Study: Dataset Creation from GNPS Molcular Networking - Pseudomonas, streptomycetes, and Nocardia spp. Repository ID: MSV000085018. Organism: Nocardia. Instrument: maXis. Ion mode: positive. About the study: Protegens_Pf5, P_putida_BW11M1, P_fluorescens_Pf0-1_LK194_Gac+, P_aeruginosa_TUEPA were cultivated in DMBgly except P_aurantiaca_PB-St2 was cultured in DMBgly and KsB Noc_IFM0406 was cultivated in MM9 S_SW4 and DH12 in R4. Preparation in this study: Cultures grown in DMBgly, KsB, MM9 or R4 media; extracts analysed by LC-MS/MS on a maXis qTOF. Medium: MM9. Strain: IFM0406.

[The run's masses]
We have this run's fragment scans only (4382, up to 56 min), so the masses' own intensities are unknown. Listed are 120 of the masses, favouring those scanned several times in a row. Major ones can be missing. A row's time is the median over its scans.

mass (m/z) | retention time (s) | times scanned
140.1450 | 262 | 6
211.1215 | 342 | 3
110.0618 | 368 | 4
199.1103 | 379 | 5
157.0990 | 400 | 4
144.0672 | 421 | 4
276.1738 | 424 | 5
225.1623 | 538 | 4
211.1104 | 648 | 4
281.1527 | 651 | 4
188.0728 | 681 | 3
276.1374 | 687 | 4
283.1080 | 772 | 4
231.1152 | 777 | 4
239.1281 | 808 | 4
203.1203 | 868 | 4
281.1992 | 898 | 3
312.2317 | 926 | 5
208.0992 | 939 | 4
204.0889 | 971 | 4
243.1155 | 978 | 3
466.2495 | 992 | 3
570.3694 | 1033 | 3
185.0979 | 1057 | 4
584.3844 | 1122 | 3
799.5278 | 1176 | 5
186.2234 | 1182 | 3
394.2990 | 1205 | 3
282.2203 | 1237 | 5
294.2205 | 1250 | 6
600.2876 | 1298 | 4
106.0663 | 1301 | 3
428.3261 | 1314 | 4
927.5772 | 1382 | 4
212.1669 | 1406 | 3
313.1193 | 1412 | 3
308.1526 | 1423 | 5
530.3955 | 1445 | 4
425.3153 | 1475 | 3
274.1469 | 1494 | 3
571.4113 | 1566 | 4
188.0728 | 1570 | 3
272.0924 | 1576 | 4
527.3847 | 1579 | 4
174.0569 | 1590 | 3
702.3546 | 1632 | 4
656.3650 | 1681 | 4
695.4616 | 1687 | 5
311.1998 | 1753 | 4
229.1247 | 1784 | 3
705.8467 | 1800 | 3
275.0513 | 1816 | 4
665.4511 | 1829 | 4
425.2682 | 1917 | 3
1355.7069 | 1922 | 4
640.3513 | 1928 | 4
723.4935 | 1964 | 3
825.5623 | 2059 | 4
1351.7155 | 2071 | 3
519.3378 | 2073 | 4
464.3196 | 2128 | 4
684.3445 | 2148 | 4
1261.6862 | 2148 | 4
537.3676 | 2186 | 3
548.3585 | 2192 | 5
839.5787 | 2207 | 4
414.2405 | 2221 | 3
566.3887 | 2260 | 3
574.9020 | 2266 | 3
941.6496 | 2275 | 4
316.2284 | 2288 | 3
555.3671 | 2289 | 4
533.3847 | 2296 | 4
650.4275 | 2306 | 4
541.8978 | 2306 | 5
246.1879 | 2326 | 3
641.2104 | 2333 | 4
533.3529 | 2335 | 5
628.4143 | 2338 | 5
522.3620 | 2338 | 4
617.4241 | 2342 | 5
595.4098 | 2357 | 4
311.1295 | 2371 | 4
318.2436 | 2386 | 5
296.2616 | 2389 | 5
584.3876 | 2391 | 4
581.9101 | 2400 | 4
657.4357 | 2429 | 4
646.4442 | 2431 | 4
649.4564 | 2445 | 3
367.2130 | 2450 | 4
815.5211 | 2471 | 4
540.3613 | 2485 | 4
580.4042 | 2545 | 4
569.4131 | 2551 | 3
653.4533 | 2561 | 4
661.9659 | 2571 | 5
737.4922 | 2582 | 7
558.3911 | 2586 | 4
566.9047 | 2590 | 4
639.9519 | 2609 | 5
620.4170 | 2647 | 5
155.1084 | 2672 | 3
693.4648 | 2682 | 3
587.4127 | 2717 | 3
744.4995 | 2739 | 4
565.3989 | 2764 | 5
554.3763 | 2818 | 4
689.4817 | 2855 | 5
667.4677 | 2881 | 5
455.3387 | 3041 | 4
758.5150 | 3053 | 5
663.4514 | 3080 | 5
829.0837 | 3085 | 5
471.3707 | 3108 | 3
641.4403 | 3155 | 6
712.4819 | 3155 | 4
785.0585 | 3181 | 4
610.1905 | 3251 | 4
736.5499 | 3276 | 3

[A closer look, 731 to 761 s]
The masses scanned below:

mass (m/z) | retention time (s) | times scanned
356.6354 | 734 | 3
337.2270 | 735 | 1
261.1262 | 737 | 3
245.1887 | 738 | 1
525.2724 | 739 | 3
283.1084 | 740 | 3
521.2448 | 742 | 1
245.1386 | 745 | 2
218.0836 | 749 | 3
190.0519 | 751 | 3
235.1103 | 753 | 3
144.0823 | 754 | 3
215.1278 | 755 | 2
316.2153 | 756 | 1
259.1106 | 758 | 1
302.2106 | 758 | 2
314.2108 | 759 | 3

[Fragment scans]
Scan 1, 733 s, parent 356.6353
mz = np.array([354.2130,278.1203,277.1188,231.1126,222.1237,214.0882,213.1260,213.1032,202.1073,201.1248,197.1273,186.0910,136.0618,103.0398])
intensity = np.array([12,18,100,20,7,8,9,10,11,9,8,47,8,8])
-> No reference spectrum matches. No confident formula. By mass alone: 103.0398 C4H7O3+.

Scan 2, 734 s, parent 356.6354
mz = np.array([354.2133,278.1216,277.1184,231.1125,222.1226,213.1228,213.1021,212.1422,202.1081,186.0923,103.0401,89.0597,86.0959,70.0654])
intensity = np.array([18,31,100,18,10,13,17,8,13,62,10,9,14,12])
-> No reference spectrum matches. No confident formula. By mass alone: 89.0597 C4H9O2+, 86.0959 C5H12N+, 70.0654 C4H8N+.

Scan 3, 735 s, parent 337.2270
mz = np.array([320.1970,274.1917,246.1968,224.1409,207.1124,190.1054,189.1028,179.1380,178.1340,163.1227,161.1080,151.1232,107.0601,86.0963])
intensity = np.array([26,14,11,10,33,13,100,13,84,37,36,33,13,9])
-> C17H29N4O3+; most likely C17H28N4O3 as [M+H]+. No structure assigned. Estimated probability 0.96. Likely class: Carboxylic acids and derivatives.
Peaks:
320.1970 C17H26N3O3+ (NH3 lost)
274.1917 C16H24N3O+ (CH5NO2 lost)
246.1968 C15H24N3+ (C2H5NO3 lost)
207.1124 C11H15N2O2+
189.1028 C11H13N2O+
178.1340 C10H16N3+
163.1227 C10H15N2+
161.1080 C10H13N2+
151.1232 C9H15N2+
107.0601 C6H7N2+
86.0963 C5H12N+

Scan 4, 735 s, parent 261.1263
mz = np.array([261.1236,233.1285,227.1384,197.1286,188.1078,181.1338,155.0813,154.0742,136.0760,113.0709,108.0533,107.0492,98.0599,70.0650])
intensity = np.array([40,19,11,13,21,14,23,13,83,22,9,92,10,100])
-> Composition C14H17N2O3+; not identified further. Estimated probability 1.00.
Peaks:
261.1236 C14H17N2O3+ precursor
233.1285 C13H17N2O2+ (CO lost)
188.1078 C12H14NO+ (C2H3NO2 lost)
155.0813 C7H11N2O2+
154.0742 C7H10N2O2+•
136.0760 C8H10NO+
113.0709 C5H9N2O+
107.0492 C7H7O+
98.0599 C5H8NO+
70.0650 C4H8N+

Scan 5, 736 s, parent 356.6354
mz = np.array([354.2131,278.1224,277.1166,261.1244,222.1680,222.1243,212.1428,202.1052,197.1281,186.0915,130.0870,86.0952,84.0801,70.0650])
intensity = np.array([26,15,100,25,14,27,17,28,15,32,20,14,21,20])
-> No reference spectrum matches. No confident formula. By mass alone: 130.0870 C6H12NO2+, 84.0801 C5H10N+, 70.0650 C4H8N+.

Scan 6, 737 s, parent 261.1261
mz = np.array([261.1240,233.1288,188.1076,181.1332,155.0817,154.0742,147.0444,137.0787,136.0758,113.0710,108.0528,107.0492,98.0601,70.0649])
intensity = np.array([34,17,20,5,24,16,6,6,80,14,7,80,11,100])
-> Composition C14H17N2O3+; not identified further. Estimated probability 1.00. Likely class: Carboxylic acids and derivatives.
Peaks:
261.1240 C14H17N2O3+ precursor
233.1288 C13H17N2O2+ (CO lost)
188.1076 C12H14NO+ (C2H3NO2 lost)
155.0817 C7H11N2O2+
154.0742 C7H10N2O2+•
147.0444 C9H7O2+
136.0758 C8H10NO+
113.0710 C5H9N2O+
107.0492 C7H7O+
98.0601 C5H8NO+
70.0649 C4H8N+

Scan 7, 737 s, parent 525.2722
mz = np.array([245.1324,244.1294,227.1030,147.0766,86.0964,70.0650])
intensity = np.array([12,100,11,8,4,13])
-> Composition C23H37N6O8+; not identified further. Estimated probability 0.94. Likely class: Polypeptides.
Peaks:
244.1294 C10H18N3O4+
147.0766 C5H11N2O3+
86.0964 C5H12N+
70.0650 C4H8N+

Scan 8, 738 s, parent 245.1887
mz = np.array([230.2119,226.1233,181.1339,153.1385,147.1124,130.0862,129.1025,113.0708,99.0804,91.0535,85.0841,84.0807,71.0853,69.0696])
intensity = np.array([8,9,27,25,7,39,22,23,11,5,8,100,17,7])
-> [M+H]+ of C12H24N2O3; best candidate, uncertain: 6-amino-2-(hexanoylamino)hexanoic acid, CCCCCC(=O)NC(CCCCN)C(=O)O. Estimated probability 0.50.
Peaks:
181.1339 C10H17N2O+
153.1385 C9H17N2+ (C3H8O3 lost)
147.1124 C6H15N2O2+ (C6H10O lost)
130.0862 C6H12NO2+
129.1025 C6H13N2O+
113.0708 C5H9N2O+
99.0804 C6H11O+
91.0535 C7H7+
84.0807 C5H10N+
71.0853 C5H11+
69.0696 C5H9+
Chance of each structure for C12H24N2O3 [M+H]+:
6-amino-2-(hexanoylamino)hexanoic acid, CCCCCC(=O)NC(CCCCN)C(=O)O 0.50
2-amino-6-(hexanoylamino)hexanoic acid, CCCCCC(=O)NCCCCC(N)C(=O)O 0.04
none of these 0.46

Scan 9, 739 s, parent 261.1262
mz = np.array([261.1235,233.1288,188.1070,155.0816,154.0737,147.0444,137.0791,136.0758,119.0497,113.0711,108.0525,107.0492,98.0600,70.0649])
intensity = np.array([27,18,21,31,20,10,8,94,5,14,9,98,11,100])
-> Composition C14H17N2O3+; not identified further. Estimated probability 1.00. Likely class: Carboxylic acids and derivatives. May be an in-source fragment.
Peaks:
261.1235 C14H17N2O3+ precursor
233.1288 C13H17N2O2+ (CO lost)
188.1070 C12H14NO+ (C2H3NO2 lost)
155.0816 C7H11N2O2+
154.0737 C7H10N2O2+•
147.0444 C9H7O2+
136.0758 C8H10NO+
119.0497 C8H7O+
113.0711 C5H9N2O+
107.0492 C7H7O+
98.0600 C5H8NO+
70.0649 C4H8N+

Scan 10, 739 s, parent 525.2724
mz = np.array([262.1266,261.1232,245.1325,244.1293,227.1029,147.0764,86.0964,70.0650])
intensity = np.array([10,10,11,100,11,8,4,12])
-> Composition C23H37N6O8+; not identified further. Estimated probability 0.94.
Peaks:
261.1232 C14H17N2O3+
244.1293 C10H18N3O4+
147.0764 C5H11N2O3+
86.0964 C5H12N+
70.0650 C4H8N+

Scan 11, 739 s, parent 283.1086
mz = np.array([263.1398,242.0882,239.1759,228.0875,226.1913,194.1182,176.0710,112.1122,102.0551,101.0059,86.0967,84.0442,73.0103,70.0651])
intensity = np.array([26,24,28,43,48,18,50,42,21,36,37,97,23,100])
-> [M+Na]+ of C14H16N2O3: cyclo(tyrosyl-prolyl), O=C1NC(Cc2ccc(O)cc2)C(=O)N2CCCC12, or an isomer much like it. Estimated probability 0.93. Likely class: Carboxylic acids and derivatives. Another ion of the same compound would help confirm this.
Peaks:
228.0875 C11H13N2NaO2+•
176.0710 C10H10NO2+
102.0551 C4H8NO2+
86.0967 C5H12N+
84.0442 C4H6NO+
70.0651 C4H8N+

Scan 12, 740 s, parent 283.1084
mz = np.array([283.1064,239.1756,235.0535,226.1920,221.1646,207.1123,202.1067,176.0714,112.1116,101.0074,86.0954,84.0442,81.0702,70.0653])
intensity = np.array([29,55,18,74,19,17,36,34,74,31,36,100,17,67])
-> Likely cyclo(tyrosyl-prolyl), O=C1NC(Cc2ccc(O)cc2)C(=O)N2CCCC12 or a close isomer (C14H16N2O3, [M+Na]+). Another ion of the same compound would help confirm this. Estimated probability 0.90.
Peaks:
283.1064 C14H16N2NaO3+ precursor
207.1123 C11H15N2O2+ (C3HNaO lost)
176.0714 C10H10NO2+
86.0954 C5H12N+
84.0442 C4H6NO+
81.0702 C6H9+
70.0653 C4H8N+

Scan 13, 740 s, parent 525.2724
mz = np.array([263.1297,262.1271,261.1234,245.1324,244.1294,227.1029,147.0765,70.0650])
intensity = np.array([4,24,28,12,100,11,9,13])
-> Best ion formula, uncertain: C23H37N6O8+. Estimated probability 0.69.
Peaks:
261.1234 C14H17N2O3+
244.1294 C10H18N3O4+
147.0765 C5H11N2O3+
70.0650 C4H8N+

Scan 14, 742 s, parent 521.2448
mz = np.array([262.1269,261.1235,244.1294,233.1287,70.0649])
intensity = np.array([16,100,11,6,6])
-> Appears at about the same time as scan 11, and together they fit one molecule, C14H16N2O3, as [M+Na]+ there and [2M+H]+ here. That would make the ion C28H33N4O6+.
Peaks:
261.1235 C14H17N2O3+
244.1294 C10H18N3O4+
233.1287 C13H17N2O2+
70.0649 C4H8N+

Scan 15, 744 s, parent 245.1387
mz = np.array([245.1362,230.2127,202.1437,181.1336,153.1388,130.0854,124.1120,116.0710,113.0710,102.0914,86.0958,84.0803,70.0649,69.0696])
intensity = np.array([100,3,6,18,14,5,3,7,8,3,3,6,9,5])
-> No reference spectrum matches. No confident formula. By mass alone: 153.1388 C9H17N2+, 124.1120 C8H14N+, 113.0710 C5H9N2O+, 86.0958 C5H12N+, 84.0803 C5H10N+, 70.0649 C4H8N+, 69.0696 C5H9+.

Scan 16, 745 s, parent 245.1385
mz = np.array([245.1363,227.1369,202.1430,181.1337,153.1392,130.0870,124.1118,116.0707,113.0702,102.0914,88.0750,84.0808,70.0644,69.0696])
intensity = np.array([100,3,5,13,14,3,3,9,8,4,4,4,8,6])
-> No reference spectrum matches. No confident formula. By mass alone: 153.1392 C9H17N2+, 124.1118 C8H14N+, 88.0750 C4H10NO+, 84.0808 C5H10N+, 70.0644 C4H8N+, 69.0696 C5H9+.

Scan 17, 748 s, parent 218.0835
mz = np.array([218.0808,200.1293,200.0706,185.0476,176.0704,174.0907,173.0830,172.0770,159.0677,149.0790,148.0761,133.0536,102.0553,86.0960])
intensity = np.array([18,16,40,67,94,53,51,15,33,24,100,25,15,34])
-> Composition C12H12NO3+; not identified further. Estimated probability 1.00.
Peaks:
218.0808 C12H12NO3+ precursor
200.0706 C12H10NO2+ (H2O lost)
185.0476 C11H7NO2+•
176.0704 C10H10NO2+ (C2H2O lost)
174.0907 C11H12NO+ (CO2 lost)
173.0830 C11H11NO+•
172.0770 C11H10NO+ (CH2O2 lost)
159.0677 C10H9NO+•
148.0761 C9H10NO+ (C3H2O2 lost)
102.0553 C4H8NO2+

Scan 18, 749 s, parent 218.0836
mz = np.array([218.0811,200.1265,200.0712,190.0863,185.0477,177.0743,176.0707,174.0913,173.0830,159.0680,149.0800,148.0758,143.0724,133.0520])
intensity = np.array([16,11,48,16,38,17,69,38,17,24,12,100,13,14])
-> Composition C12H12NO3+; not identified further. Estimated probability 1.00.
Peaks:
218.0811 C12H12NO3+ precursor
200.0712 C12H10NO2+ (H2O lost)
190.0863 C11H12NO2+ (CO lost)
185.0477 C11H7NO2+•
176.0707 C10H10NO2+ (C2H2O lost)
174.0913 C11H12NO+ (CO2 lost)
173.0830 C11H11NO+•
159.0680 C10H9NO+•
148.0758 C9H10NO+ (C3H2O2 lost)
143.0724 C10H9N+•
133.0520 C8H7NO+•

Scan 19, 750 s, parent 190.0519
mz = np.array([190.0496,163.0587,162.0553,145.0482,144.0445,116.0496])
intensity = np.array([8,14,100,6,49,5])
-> Likely Kynurenic acid, O=C(O)c1cc(=O)c2ccccc2[nH]1 (C10H7NO3, [M+H]+). Estimated probability 0.79. Likely class: Quinolines and derivatives.
Peaks:
190.0496 C10H8NO3+ precursor
162.0553 C9H8NO2+ (CO lost)
144.0445 C9H6NO+ (CH2O2 lost)
116.0496 C8H6N+ (C2H2O3 lost)
Chance of each structure for C10H7NO3 [M+H]+:
Kynurenic acid, O=C(O)c1cc(=O)c2ccccc2[nH]1 0.79
8-hydroxy-2-quinolinecarboxylic acid, O=C(O)c1ccc2cccc(O)c2n1 0.05
none of these 0.16

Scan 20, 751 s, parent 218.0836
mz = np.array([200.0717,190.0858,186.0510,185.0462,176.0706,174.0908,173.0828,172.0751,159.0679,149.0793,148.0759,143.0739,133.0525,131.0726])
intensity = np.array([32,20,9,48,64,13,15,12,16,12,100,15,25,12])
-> Composition C12H12NO3+; not identified further. Estimated probability 1.00.
Peaks:
200.0717 C12H10NO2+ (H2O lost)
190.0858 C11H12NO2+ (CO lost)
185.0462 C11H7NO2+•
176.0706 C10H10NO2+ (C2H2O lost)
174.0908 C11H12NO+ (CO2 lost)
173.0828 C11H11NO+•
172.0751 C11H10NO+ (CH2O2 lost)
159.0679 C10H9NO+•
148.0759 C9H10NO+ (C3H2O2 lost)
143.0739 C10H9N+•
133.0525 C8H7NO+•
131.0726 C9H9N+•

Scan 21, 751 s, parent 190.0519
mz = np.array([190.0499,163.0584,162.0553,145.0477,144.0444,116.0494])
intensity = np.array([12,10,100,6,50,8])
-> Likely Kynurenic acid, O=C(O)c1cc(=O)c2ccccc2[nH]1 (C10H7NO3, [M+H]+). Estimated probability 0.79.
Peaks:
190.0499 C10H8NO3+ precursor
162.0553 C9H8NO2+ (CO lost)
144.0444 C9H6NO+ (CH2O2 lost)
116.0494 C8H6N+ (C2H2O3 lost)
Chance of each structure for C10H7NO3 [M+H]+:
Kynurenic acid, O=C(O)c1cc(=O)c2ccccc2[nH]1 0.79
8-hydroxy-2-quinolinecarboxylic acid, O=C(O)c1ccc2cccc(O)c2n1 0.05
none of these 0.16

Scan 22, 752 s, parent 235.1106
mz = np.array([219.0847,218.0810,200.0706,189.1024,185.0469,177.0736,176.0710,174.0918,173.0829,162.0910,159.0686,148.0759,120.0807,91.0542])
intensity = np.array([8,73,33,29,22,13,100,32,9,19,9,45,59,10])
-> C12H15N2O3+; most likely C12H14N2O3 as [M+H]+. No structure assigned. Estimated probability 0.97.
Peaks:
218.0810 C12H12NO3+ (NH3 lost)
200.0706 C12H10NO2+ (H2O + NH3 lost)
189.1024 C11H13N2O+ (CH2O2 lost)
185.0469 C11H7NO2+•
176.0710 C10H10NO2+ (C2H5NO lost)
174.0918 C11H12NO+ (CH3NO2 lost)
162.0910 C10H12NO+ (C2H3NO2 lost)
148.0759 C9H10NO+ (C3H5NO2 lost)
120.0807 C8H10N+
91.0542 C7H7+

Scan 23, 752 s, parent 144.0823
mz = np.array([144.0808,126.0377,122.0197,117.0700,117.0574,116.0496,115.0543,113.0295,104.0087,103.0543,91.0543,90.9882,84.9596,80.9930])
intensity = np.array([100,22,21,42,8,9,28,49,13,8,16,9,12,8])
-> Best ion formula, uncertain: C10H10N+.

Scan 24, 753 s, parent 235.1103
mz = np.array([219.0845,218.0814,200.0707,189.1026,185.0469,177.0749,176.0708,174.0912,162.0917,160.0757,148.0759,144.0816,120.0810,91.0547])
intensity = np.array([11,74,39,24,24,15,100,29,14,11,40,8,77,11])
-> C12H15N2O3+; most likely C12H14N2O3 as [M+H]+. No structure assigned. Estimated probability 0.97.
Peaks:
218.0814 C12H12NO3+ (NH3 lost)
200.0707 C12H10NO2+ (H2O + NH3 lost)
189.1026 C11H13N2O+ (CH2O2 lost)
185.0469 C11H7NO2+•
176.0708 C10H10NO2+ (C2H5NO lost)
174.0912 C11H12NO+ (CH3NO2 lost)
162.0917 C10H12NO+ (C2H3NO2 lost)
160.0757 C10H10NO+ (C2H5NO2 lost)
148.0759 C9H10NO+ (C3H5NO2 lost)
144.0816 C10H10N+ (C2H5NO3 lost)
120.0810 C8H10N+
91.0547 C7H7+

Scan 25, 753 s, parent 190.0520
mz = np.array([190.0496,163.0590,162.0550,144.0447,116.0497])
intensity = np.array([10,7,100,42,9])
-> Likely Kynurenic acid, O=C(O)c1cc(=O)c2ccccc2[nH]1 (C10H7NO3, [M+H]+). Estimated probability 0.78. Likely class: Quinolines and derivatives.
Peaks:
190.0496 C10H8NO3+ precursor
162.0550 C9H8NO2+ (CO lost)
144.0447 C9H6NO+ (CH2O2 lost)
116.0497 C8H6N+ (C2H2O3 lost)
Chance of each structure for C10H7NO3 [M+H]+:
Kynurenic acid, O=C(O)c1cc(=O)c2ccccc2[nH]1 0.78
8-hydroxy-2-quinolinecarboxylic acid, O=C(O)c1ccc2cccc(O)c2n1 0.05
none of these 0.17

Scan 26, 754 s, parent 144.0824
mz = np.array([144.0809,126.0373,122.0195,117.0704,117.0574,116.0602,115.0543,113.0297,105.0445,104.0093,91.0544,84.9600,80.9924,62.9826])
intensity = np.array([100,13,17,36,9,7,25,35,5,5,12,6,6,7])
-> Composition C10H10N+; not identified further.

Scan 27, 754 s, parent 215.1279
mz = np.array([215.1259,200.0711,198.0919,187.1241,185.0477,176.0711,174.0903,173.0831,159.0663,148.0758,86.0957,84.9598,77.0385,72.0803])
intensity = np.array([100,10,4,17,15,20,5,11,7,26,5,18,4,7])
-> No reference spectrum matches. No confident formula. By mass alone: 86.0957 C5H12N+, 72.0803 C4H10N+.

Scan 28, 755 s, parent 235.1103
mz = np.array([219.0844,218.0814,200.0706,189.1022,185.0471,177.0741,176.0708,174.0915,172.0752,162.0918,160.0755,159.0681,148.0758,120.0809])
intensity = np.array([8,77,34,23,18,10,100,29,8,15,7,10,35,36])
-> C12H15N2O3+; most likely C12H14N2O3 as [M+H]+. No structure assigned. Estimated probability 0.97.
Peaks:
218.0814 C12H12NO3+ (NH3 lost)
200.0706 C12H10NO2+ (H2O + NH3 lost)
189.1022 C11H13N2O+ (CH2O2 lost)
185.0471 C11H7NO2+•
176.0708 C10H10NO2+ (C2H5NO lost)
174.0915 C11H12NO+ (CH3NO2 lost)
172.0752 C11H10NO+ (CH5NO2 lost)
162.0918 C10H12NO+ (C2H3NO2 lost)
160.0755 C10H10NO+ (C2H5NO2 lost)
148.0758 C9H10NO+ (C3H5NO2 lost)
120.0809 C8H10N+

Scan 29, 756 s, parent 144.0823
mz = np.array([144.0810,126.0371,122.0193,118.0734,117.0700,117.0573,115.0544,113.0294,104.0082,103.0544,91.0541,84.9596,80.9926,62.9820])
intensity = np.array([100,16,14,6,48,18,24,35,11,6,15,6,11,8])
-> Composition C10H10N+; not identified further.

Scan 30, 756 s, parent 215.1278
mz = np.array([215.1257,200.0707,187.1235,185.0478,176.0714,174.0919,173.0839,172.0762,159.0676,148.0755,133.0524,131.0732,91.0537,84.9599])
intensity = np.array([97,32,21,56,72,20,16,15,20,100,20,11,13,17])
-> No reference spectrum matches. No confident formula.

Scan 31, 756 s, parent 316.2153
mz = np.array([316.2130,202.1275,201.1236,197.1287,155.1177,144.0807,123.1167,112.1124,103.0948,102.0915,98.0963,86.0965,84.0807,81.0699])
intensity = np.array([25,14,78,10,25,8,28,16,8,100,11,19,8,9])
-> Best ion formula, uncertain: C16H30NO5+. The call may need more than this one scan. Estimated probability 0.56.
Peaks:
316.2130 C16H30NO5+ precursor
144.0807 C10H10N+
123.1167 C9H15+
112.1124 C7H14N+
102.0915 C5H12NO+
98.0963 C6H12N+
86.0965 C5H12N+
84.0807 C5H10N+
81.0699 C6H9+
Chance of each structure for C16H29NO5 [M+H]+:
COC(=O)CCC(=O)OCCN1C(C)(C)CC(O)CC1(C)C 0.15
C=C(CC(=O)OC)OOCCN1C(C)(C)CC(O)CC1(C)C 0.07
COC(=O)CCC(=O)OCCN1C(C)(C)CCC(O)C1(C)C 0.03
none of these 0.75

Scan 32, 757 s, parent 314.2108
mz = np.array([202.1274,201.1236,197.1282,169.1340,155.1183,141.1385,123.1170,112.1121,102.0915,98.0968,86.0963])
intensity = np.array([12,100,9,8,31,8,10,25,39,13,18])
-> Composition C15H28N3O4+; not identified further. Estimated probability 0.99.
Peaks:
201.1236 C9H17N2O3+
197.1282 C10H17N2O2+
169.1340 C9H17N2O+
155.1183 C8H15N2O+
141.1385 C8H17N2+
123.1170 C9H15+
112.1121 C7H14N+
102.0915 C5H12NO+
98.0968 C6H12N+
86.0963 C5H12N+

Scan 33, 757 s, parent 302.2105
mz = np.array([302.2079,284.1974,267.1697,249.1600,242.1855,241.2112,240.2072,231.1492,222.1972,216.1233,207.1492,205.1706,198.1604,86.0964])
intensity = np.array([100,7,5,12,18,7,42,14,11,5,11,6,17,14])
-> C14H28N3O4+; most likely C14H27N3O4 as [M+H]+. No structure assigned. Estimated probability 0.98.
Peaks:
302.2079 C14H28N3O4+ precursor
284.1974 C14H26N3O3+ (H2O lost)
267.1697 C14H23N2O3+ (H2O + NH3 lost)
249.1600 C14H21N2O2+ (2 H2O + NH3 lost)
242.1855 C12H24N3O2+ (C2H4O2 lost)
240.2072 C13H26N3O+ (CH2O3 lost)
231.1492 C14H19N2O+
222.1972 C13H24N3+ (CH4O4 lost)
216.1233 C10H18NO4+ (C4H10N2 lost)
207.1492 C12H19N2O+
205.1706 C13H21N2+
198.1604 C10H20N3O+
86.0964 C5H12N+

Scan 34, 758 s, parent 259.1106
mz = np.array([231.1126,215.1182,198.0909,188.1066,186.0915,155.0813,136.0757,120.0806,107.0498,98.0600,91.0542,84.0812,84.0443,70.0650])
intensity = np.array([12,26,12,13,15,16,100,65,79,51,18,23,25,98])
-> Composition C14H15N2O3+; not identified further. Estimated probability 0.99.
Peaks:
231.1126 C13H15N2O2+ (CO lost)
215.1182 C13H15N2O+ (CO2 lost)
198.0909 C13H12NO+ (CH3NO2 lost)
188.1066 C12H14NO+ (C2HNO2 lost)
186.0915 C12H12NO+ (C2H3NO2 lost)
155.0813 C7H11N2O2+
136.0757 C8H10NO+
120.0806 C8H10N+
107.0498 C7H7O+
98.0600 C5H8NO+
91.0542 C7H7+
84.0812 C5H10N+
84.0443 C4H6NO+
70.0650 C4H8N+
Chance of each structure:
O=C1NC(Cc2ccc(O)cc2)C(=O)N2CCC=C12 as [M+H]+ 0.11
O=C1C(Cc2ccc(O)cc2)NC(=O)C2(O)CCCN12 as [M+H-H2O]+ (in silico) 0.04
none of these 0.85

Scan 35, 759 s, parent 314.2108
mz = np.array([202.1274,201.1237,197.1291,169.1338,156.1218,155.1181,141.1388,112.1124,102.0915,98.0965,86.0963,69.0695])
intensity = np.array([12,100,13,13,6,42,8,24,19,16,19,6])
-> Composition C15H28N3O4+; not identified further. Estimated probability 0.99.
Peaks:
201.1237 C9H17N2O3+
197.1291 C10H17N2O2+
169.1338 C9H17N2O+
155.1181 C8H15N2O+
141.1388 C8H17N2+
112.1124 C7H14N+
102.0915 C5H12NO+
98.0965 C6H12N+
86.0963 C5H12N+
69.0695 C5H9+

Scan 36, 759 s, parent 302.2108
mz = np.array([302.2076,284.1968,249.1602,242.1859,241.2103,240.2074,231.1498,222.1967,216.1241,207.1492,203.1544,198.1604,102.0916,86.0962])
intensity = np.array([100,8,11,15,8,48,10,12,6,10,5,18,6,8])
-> C14H28N3O4+; most likely C14H27N3O4 as [M+H]+. No structure assigned. Estimated probability 0.98.
Peaks:
302.2076 C14H28N3O4+ precursor
284.1968 C14H26N3O3+ (H2O lost)
249.1602 C14H21N2O2+ (2 H2O + NH3 lost)
242.1859 C12H24N3O2+ (C2H4O2 lost)
240.2074 C13H26N3O+ (CH2O3 lost)
231.1498 C14H19N2O+
222.1967 C13H24N3+ (CH4O4 lost)
216.1241 C10H18NO4+ (C4H10N2 lost)
207.1492 C12H19N2O+
203.1544 C13H19N2+
198.1604 C10H20N3O+
102.0916 C5H12NO+
86.0962 C5H12N+

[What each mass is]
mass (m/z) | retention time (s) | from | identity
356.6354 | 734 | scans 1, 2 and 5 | not assigned
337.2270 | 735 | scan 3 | probably C17H28N4O3 [M+H]+
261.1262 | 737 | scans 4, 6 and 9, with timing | probably [M+H]+ of the molecule that gives 283.1084 (likely cyclo(tyrosyl-prolyl) or an isomer)
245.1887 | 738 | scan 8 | tentatively 6-amino-2-(hexanoylamino)hexanoic acid, C12H24N2O3 [M+H]+
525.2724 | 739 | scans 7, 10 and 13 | C23H37N6O8+
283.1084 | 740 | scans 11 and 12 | likely cyclo(tyrosyl-prolyl) or an isomer, C14H16N2O3 [M+Na]+
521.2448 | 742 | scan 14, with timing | probably [2M+H]+ of the molecule that gives 283.1084 (likely cyclo(tyrosyl-prolyl) or an isomer)
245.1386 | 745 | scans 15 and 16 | not assigned
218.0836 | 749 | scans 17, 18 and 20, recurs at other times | C12H12NO3+ (perhaps background, or a peak's tail)
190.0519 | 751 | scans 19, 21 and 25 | likely Kynurenic acid, C10H7NO3 [M+H]+
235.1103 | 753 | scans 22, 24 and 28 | probably C12H14N2O3 [M+H]+
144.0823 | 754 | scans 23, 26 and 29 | tentatively C10H10N+
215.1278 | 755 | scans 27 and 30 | not assigned
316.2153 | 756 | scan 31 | tentatively C16H30NO5+
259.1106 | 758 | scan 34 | C14H15N2O3+
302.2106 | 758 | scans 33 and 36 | probably C14H27N3O4 [M+H]+
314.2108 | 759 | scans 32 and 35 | C15H28N3O4+

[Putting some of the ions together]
- At 740 s, 3 masses probably come from one molecule, likely cyclo(tyrosyl-prolyl) or an isomer (C14H16N2O3): 283.1084 [M+Na]+, 261.1262 [M+H]+ and 521.2448 [2M+H]+.